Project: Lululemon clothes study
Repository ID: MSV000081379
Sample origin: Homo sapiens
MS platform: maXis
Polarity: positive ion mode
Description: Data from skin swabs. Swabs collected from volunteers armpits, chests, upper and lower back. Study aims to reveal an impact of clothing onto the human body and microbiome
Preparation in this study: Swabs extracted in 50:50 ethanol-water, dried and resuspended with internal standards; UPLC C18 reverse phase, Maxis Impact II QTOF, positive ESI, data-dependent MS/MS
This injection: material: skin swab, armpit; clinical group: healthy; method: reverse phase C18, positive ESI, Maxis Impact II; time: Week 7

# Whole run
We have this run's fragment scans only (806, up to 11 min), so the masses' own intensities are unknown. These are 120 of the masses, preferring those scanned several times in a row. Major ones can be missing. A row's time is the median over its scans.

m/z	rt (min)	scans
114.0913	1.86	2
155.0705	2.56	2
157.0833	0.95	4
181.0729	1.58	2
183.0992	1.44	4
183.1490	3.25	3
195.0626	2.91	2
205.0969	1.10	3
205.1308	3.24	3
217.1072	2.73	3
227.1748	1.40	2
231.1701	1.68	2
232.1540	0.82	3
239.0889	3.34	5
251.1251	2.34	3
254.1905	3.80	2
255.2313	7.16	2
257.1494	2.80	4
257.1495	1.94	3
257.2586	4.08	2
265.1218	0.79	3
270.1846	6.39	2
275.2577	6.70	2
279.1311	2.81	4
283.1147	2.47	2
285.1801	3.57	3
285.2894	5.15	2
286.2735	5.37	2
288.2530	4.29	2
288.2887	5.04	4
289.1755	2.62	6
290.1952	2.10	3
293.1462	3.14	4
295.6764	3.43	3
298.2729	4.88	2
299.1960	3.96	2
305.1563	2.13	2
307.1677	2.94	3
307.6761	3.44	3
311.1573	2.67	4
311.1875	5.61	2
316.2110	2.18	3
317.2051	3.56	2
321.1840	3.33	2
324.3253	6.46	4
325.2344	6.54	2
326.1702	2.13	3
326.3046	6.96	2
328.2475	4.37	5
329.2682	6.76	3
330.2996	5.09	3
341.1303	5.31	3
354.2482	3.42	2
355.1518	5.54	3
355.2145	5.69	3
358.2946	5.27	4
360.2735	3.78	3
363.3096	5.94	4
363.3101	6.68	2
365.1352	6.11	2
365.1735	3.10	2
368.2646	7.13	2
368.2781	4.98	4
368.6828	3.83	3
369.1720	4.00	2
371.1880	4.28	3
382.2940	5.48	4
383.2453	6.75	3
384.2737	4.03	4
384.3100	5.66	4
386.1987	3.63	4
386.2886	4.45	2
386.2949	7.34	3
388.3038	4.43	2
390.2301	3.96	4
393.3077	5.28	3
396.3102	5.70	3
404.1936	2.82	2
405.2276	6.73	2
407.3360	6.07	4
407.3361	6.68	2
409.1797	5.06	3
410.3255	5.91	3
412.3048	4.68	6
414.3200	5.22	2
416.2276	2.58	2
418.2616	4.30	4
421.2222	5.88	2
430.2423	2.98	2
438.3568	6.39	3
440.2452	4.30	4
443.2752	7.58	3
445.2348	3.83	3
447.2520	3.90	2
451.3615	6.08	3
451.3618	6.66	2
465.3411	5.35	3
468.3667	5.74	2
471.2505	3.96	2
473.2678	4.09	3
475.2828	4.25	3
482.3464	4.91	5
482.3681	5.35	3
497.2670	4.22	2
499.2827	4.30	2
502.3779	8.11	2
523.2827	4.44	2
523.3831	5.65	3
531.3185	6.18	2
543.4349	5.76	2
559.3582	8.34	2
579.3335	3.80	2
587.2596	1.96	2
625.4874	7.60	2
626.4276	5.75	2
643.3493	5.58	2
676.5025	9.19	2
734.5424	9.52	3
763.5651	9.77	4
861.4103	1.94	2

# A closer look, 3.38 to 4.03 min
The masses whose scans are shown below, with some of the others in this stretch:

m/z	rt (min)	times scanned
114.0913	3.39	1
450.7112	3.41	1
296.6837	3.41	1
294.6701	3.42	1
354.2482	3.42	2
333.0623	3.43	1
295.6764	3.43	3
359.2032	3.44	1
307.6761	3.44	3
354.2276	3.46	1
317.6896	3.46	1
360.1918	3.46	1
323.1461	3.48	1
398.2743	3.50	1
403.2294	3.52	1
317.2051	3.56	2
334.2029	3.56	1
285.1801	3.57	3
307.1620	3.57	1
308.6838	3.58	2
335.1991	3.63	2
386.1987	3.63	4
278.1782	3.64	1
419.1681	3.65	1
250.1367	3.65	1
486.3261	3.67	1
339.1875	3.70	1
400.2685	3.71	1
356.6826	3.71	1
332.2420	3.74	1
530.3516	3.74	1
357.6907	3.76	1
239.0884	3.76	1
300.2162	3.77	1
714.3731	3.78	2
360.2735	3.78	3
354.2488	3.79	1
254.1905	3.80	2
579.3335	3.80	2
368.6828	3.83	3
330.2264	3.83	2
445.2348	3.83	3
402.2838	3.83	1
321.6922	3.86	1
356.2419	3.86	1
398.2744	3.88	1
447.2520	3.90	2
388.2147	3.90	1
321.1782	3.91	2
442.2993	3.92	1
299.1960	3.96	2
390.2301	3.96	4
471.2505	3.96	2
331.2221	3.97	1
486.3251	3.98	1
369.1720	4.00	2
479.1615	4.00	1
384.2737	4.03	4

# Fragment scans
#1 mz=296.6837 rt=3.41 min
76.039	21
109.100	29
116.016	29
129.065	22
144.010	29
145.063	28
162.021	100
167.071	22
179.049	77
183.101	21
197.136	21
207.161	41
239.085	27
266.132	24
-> Fragments with one fitting formula: 76.039 C2H6NO2+. No formula scored well. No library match.

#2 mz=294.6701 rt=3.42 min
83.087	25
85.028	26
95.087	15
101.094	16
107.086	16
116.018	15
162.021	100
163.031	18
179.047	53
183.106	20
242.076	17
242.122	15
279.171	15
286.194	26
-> Fragments with one fitting formula: 83.087 C6H11+. No formula scored well. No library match.

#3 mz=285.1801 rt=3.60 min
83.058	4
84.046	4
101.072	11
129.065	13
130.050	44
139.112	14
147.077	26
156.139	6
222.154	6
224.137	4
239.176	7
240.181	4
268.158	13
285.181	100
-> Ion formula C14H25N2O4+; adduct and structure open. (p = 1.00).
Peaks:
- 84.046: C4H6NO+
- 101.072: C4H9N2O+
- 129.065: C5H9N2O2+
- 130.050: C5H8NO3+
- 139.112: C9H15O+
- 147.077: C5H11N2O3+
- 156.139: C9H18NO+
- 239.176: C13H23N2O2+ (loss of CH2O2)

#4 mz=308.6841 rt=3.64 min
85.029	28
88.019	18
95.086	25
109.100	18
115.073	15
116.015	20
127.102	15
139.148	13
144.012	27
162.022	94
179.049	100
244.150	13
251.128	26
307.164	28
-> No formula scored well. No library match.

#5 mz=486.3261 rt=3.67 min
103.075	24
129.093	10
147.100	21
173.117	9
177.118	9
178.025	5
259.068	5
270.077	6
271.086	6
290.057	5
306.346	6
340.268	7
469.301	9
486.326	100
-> Precursor loses NH3 to 469.301, C6H10O4 to 340.268. No formula scored well. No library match.

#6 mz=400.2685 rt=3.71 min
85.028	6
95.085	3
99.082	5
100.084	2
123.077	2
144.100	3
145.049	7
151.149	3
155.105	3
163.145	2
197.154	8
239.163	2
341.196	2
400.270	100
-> Fragments are those of a acylcarnitine. Mass fits CAR 14:2;O2, C21H37NO6, as [M+H]+.
Peaks:
- 85.028: C4H5O2+
- 95.085: C7H11+
- 99.082: C6H11O+
- 144.100: C7H14NO2+
- 145.049: C6H9O4+
- 151.149: C11H19+
- 155.105: C9H15O2+
- 197.154: C12H21O2+
- 239.163: C14H23O3+
- 341.196: C18H29O6+ (loss of C3H9N)
- 400.270: C21H38NO6+ precursor

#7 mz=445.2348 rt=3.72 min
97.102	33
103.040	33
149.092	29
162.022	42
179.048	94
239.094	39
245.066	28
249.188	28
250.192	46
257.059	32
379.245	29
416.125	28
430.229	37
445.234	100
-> Ion formula probably C21H37N2O6S+. A better scan would help confirm this. (p = 0.72).
Peaks:
- 97.102: C7H13+
- 103.040: C4H7O3+
- 149.092: C5H13N2O3+
- 162.022: C5H8NO3S+
- 249.188: C13H29O2S+
- 257.059: C10H13N2O4S+
- 445.234: C21H37N2O6S+ precursor

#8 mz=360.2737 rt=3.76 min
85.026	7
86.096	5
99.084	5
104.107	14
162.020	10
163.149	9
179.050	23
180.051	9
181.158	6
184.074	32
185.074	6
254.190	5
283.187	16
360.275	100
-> Fragments with one fitting formula: 163.149 C12H19+, 104.107 C5H14NO+, 86.096 C5H12N+. Possible markers: 104.107 (choline). No formula scored well. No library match.

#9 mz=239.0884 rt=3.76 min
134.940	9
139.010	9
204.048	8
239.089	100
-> Ion formula probably C10H16NaO5+. This ion alone may not settle the call.

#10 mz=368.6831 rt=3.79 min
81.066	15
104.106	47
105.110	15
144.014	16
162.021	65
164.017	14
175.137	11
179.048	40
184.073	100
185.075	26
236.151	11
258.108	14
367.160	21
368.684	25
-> Fragments with one fitting formula: 104.106 C5H14NO+. Possible markers: 104.106 (choline). No formula scored well. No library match.

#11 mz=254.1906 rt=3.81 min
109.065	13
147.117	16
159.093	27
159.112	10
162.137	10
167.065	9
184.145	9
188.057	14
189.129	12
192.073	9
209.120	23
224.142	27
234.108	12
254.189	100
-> Ion formula probably C18H24N+. A better scan would help confirm this.

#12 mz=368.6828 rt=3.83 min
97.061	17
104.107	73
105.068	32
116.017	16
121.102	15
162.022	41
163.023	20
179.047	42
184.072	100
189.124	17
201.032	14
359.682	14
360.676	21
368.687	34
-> Fragments with one fitting formula: 121.102 C9H13+, 104.107 C5H14NO+. Possible markers: 104.107 (choline). No formula scored well. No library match.

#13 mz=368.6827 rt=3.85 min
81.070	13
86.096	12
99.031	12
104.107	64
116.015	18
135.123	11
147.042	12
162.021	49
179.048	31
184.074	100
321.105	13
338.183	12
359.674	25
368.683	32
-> Fragments with one fitting formula: 104.107 C5H14NO+, 86.096 C5H12N+. Possible markers: 104.107 (choline). No formula scored well. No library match.

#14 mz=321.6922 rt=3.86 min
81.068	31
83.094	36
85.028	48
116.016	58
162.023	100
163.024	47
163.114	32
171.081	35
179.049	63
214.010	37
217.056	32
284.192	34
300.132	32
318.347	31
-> No formula scored well. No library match.

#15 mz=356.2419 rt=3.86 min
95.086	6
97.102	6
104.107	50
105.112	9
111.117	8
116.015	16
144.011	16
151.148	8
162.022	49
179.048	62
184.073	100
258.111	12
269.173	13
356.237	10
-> Fragments with one fitting formula: 111.117 C8H15+, 104.107 C5H14NO+, 97.102 C7H13+, 95.086 C7H11+. Possible markers: 104.107 (choline). No formula scored well. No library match.

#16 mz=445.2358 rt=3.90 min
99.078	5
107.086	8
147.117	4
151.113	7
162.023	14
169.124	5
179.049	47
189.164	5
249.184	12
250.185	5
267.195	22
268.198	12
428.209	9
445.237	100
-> C21H37N2O6S+; most likely C21H36N2O6S as [M+H]+. No structure assigned. A better scan would help confirm this. (p = 0.73).
Peaks:
- 107.086: C8H11+
- 147.117: C11H15+
- 151.113: C10H15O+
- 162.023: C5H8NO3S+
- 169.124: C10H17O2+
- 189.164: C14H21+
- 267.195: C16H27O3+
- 428.209: C21H34NO6S+ (loss of NH3)
- 445.237: C21H37N2O6S+ precursor

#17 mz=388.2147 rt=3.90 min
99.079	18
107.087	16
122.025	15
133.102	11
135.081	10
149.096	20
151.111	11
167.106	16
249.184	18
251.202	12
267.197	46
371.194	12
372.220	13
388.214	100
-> C19H34NO5S+; most likely C19H33NO5S as [M+H]+. No structure assigned. A better scan would help confirm this. (p = 0.83).
Peaks:
- 99.079: C6H11O+
- 107.087: C8H11+
- 122.025: C6H4NO2+
- 133.102: C10H13+
- 135.081: C9H11O+
- 149.096: C10H13O+
- 151.111: C10H15O+
- 167.106: C10H15O2+
- 249.184: C16H25O2+
- 251.202: C16H27O2+
- 267.197: C16H27O3+
- 388.214: C19H34NO5S+ precursor

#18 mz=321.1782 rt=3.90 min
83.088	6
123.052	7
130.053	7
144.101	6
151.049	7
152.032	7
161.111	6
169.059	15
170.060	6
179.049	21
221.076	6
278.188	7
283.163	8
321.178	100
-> C15H26N2NaO4+; most likely C15H26N2O4 as [M+Na]+. No structure assigned. This ion alone may not settle the call. (p = 0.78).
Peaks:
- 123.052: C4H8N2NaO+
- 144.101: C7H14NO2+
- 152.032: C5H7NNaO3+
- 169.059: C5H10N2NaO3+
- 221.076: C10H14NaO4+
- 321.178: C15H26N2NaO4+ precursor

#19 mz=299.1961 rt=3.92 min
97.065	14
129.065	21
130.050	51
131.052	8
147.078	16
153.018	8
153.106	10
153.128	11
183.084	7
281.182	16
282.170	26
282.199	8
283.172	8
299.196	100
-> Appears at about the same time as scan 18, and the two masses fit one molecule, C15H26N2O4, as [M+Na]+ there and [M+H]+ here. That would make the ion C15H27N2O4+.
Peaks:
- 97.065: C6H9O+
- 129.065: C5H9N2O2+
- 130.050: C5H8NO3+
- 147.078: C5H11N2O3+
- 153.018: C7H5O4+
- 153.128: C10H17O+
- 282.170: C15H24NO4+ (loss of NH3)
- 299.196: C15H27N2O4+ precursor

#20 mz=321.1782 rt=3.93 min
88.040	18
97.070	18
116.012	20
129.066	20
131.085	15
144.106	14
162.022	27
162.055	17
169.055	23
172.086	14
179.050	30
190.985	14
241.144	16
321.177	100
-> Ion formula probably C15H26N2NaO4+. This ion alone may not settle the call. (p = 0.80).
Peaks:
- 88.040: C3H6NO2+
- 162.055: C9H8NO2+
- 321.177: C15H26N2NaO4+ precursor

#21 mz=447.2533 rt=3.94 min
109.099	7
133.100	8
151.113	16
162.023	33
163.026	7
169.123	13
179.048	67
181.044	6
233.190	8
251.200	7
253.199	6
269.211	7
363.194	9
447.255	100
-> C21H39N2O6S+; most likely C21H38N2O6S as [M+H]+. No structure assigned. A better scan would help confirm this. (p = 0.87).
Peaks:
- 133.100: C10H13+
- 151.113: C10H15O+
- 162.023: C5H8NO3S+
- 169.123: C10H17O2+
- 233.190: C16H25O+
- 251.200: C16H27O2+
- 253.199: C16H29S+
- 269.211: C16H29O3+
- 363.194: C16H31N2O5S+ (loss of C5H8O)
- 447.255: C21H39N2O6S+ precursor

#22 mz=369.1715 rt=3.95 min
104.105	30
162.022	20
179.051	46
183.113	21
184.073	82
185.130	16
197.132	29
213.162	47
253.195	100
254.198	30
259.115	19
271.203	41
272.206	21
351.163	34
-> Precursor loses H2O to 351.163. Fragments with one fitting formula: 104.105 C5H14NO+. Possible markers: 104.105 (choline). No formula scored well. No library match.

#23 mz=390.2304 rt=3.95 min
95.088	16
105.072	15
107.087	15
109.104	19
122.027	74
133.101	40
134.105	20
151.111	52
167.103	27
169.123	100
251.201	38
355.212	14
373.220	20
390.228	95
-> C19H36NO5S+; most likely C19H35NO5S as [M+H]+. No structure assigned. A better scan would help confirm this. (p = 0.86).
Peaks:
- 105.072: C5H13S+
- 107.087: C8H11+
- 122.027: C3H8NO2S+
- 133.101: C10H13+
- 151.111: C10H15O+
- 169.123: C10H17O2+
- 251.201: C16H27O2+
- 390.228: C19H36NO5S+ precursor

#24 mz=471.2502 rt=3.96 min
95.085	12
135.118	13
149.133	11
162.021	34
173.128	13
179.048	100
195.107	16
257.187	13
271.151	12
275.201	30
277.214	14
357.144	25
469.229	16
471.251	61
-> Fragments with one fitting formula: 135.118 C10H15+. Candidate ion formulas, none certain: C26H35N2O6+, score 0.08. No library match.

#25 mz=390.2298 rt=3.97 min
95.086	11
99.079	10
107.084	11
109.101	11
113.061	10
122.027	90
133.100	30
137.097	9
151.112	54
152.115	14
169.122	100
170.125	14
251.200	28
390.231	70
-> C19H36NO5S+; most likely C19H35NO5S as [M+H]+. No structure assigned. A better scan would help confirm this. (p = 0.85).
Peaks:
- 95.086: C7H11+
- 99.079: C6H11O+
- 107.084: C8H11+
- 109.101: C8H13+
- 113.061: C6H9O2+
- 122.027: C3H8NO2S+
- 133.100: C10H13+
- 137.097: C9H13O+
- 151.112: C10H15O+
- 169.122: C10H17O2+
- 251.200: C16H27O2+
- 390.231: C19H36NO5S+ precursor

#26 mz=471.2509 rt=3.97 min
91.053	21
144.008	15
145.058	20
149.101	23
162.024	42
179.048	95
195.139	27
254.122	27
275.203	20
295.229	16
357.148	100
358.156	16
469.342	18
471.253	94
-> Candidate ion formulas, none certain: C23H39N2O6S+, score 0.16. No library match.

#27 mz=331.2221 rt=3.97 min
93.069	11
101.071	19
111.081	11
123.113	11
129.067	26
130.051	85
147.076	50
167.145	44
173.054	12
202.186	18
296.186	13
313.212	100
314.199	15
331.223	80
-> C16H31N2O5+; most likely C16H30N2O5 as [M+H]+. No structure assigned. (p = 0.98).
Peaks:
- 93.069: C7H9+
- 101.071: C4H9N2O+
- 111.081: C7H11O+
- 129.067: C5H9N2O2+
- 130.051: C5H8NO3+
- 147.076: C5H11N2O3+
- 167.145: C11H19O+
- 173.054: C6H9N2O4+
- 296.186: C16H26NO4+ (loss of H2O + NH3)
- 313.212: C16H29N2O4+ (loss of H2O)
- 314.199: C16H28NO5+ (loss of NH3)
- 331.223: C16H31N2O5+ precursor
Ranked candidates for C16H30N2O5 [M+H]+:
- 3-hydroxyundecanoyl glutamine, CCCCCCCCC(O)CC(=O)NC(CCC(N)=O)C(=O)O (in silico): 0.08
- other: 0.92

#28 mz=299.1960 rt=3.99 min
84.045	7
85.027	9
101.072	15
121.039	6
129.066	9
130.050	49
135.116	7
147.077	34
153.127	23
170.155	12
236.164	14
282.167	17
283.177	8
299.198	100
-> Elutes with scan 18, and together they fit one molecule, C15H26N2O4, as [M+Na]+ there and [M+H]+ here. So this ion is probably C15H27N2O4+.
Peaks:
- 84.045: C4H6NO+
- 85.027: C4H5O2+
- 101.072: C4H9N2O+
- 121.039: C6H5N2O+
- 129.066: C5H9N2O2+
- 130.050: C5H8NO3+
- 135.116: C10H15+
- 147.077: C5H11N2O3+
- 153.127: C10H17O+
- 170.155: C10H20NO+
- 236.164: C14H22NO2+ (loss of CH5NO2)
- 282.167: C15H24NO4+ (loss of NH3)
- 299.198: C15H27N2O4+ precursor

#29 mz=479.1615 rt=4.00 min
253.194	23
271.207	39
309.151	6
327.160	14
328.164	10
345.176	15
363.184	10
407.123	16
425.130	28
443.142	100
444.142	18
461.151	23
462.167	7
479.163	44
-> Precursor loses H2O to 461.151, 2 H2O to 443.142, 3 H2O to 425.130. Candidate ion formulas, none certain: C22H27N2O10+, score 0.13. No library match.

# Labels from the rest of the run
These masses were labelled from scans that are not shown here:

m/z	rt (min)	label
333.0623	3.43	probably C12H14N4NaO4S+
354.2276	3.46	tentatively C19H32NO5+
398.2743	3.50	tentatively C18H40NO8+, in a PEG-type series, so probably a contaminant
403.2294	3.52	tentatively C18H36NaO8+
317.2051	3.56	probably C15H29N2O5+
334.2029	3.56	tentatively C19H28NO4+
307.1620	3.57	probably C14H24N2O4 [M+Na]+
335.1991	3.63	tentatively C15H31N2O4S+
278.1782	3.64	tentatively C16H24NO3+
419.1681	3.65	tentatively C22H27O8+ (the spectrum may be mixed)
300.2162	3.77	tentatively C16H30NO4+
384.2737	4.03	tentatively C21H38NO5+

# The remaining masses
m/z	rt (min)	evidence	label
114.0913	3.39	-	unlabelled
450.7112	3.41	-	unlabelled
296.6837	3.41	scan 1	unlabelled
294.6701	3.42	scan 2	unlabelled
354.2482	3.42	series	probably an ethoxylated polymer, in a series with steps of C2H4O
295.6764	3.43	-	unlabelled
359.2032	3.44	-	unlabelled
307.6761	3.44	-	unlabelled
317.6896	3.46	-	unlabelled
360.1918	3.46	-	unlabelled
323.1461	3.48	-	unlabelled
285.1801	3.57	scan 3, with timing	probably [M+H]+ of the molecule that gives 307.1620 (C14H24N2O4)
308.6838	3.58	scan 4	unlabelled
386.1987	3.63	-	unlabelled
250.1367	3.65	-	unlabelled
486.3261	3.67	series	probably an ethoxylated polymer, in a series with steps of C2H4O
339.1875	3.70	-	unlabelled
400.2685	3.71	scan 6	CAR 14:2;O2, C21H37NO6 [M+H]+
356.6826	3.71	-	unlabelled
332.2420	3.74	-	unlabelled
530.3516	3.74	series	probably an ethoxylated polymer, in a series with steps of C2H4O
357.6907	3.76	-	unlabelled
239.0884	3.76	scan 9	tentatively C10H16NaO5+
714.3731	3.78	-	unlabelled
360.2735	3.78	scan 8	unlabelled
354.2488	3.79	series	probably an ethoxylated polymer, in a series with steps of C2H4O
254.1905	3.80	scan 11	tentatively C18H24N+
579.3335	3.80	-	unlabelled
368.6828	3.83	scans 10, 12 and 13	unlabelled
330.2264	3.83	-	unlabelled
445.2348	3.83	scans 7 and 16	probably C21H36N2O6S [M+H]+
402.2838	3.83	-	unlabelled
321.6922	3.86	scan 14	unlabelled
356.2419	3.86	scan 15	unlabelled
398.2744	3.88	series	probably an ethoxylated polymer, in a series with steps of C2H4O
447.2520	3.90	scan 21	probably C21H38N2O6S [M+H]+
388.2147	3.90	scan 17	probably C19H33NO5S [M+H]+
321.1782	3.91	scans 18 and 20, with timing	probably [M+Na]+ of the molecule that gives 299.1960 (C15H26N2O4)
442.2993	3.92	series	probably an ethoxylated polymer, in a series with steps of C2H4O
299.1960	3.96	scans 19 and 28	probably C15H26N2O4 [M+H]+
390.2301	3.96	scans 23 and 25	probably C19H35NO5S [M+H]+
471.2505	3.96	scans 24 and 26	unlabelled
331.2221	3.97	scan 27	probably C16H30N2O5 [M+H]+
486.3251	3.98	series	probably an ethoxylated polymer, in a series with steps of C2H4O
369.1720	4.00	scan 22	unlabelled
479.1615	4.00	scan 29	unlabelled

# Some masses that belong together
- At 3.57 min, 2 masses probably come from one molecule, C14H24N2O4: 307.1620 [M+Na]+ and 285.1801 [M+H]+.
- At 3.96 min, 2 masses probably come from one molecule, C15H26N2O4: 299.1960 [M+H]+ and 321.1782 [M+Na]+.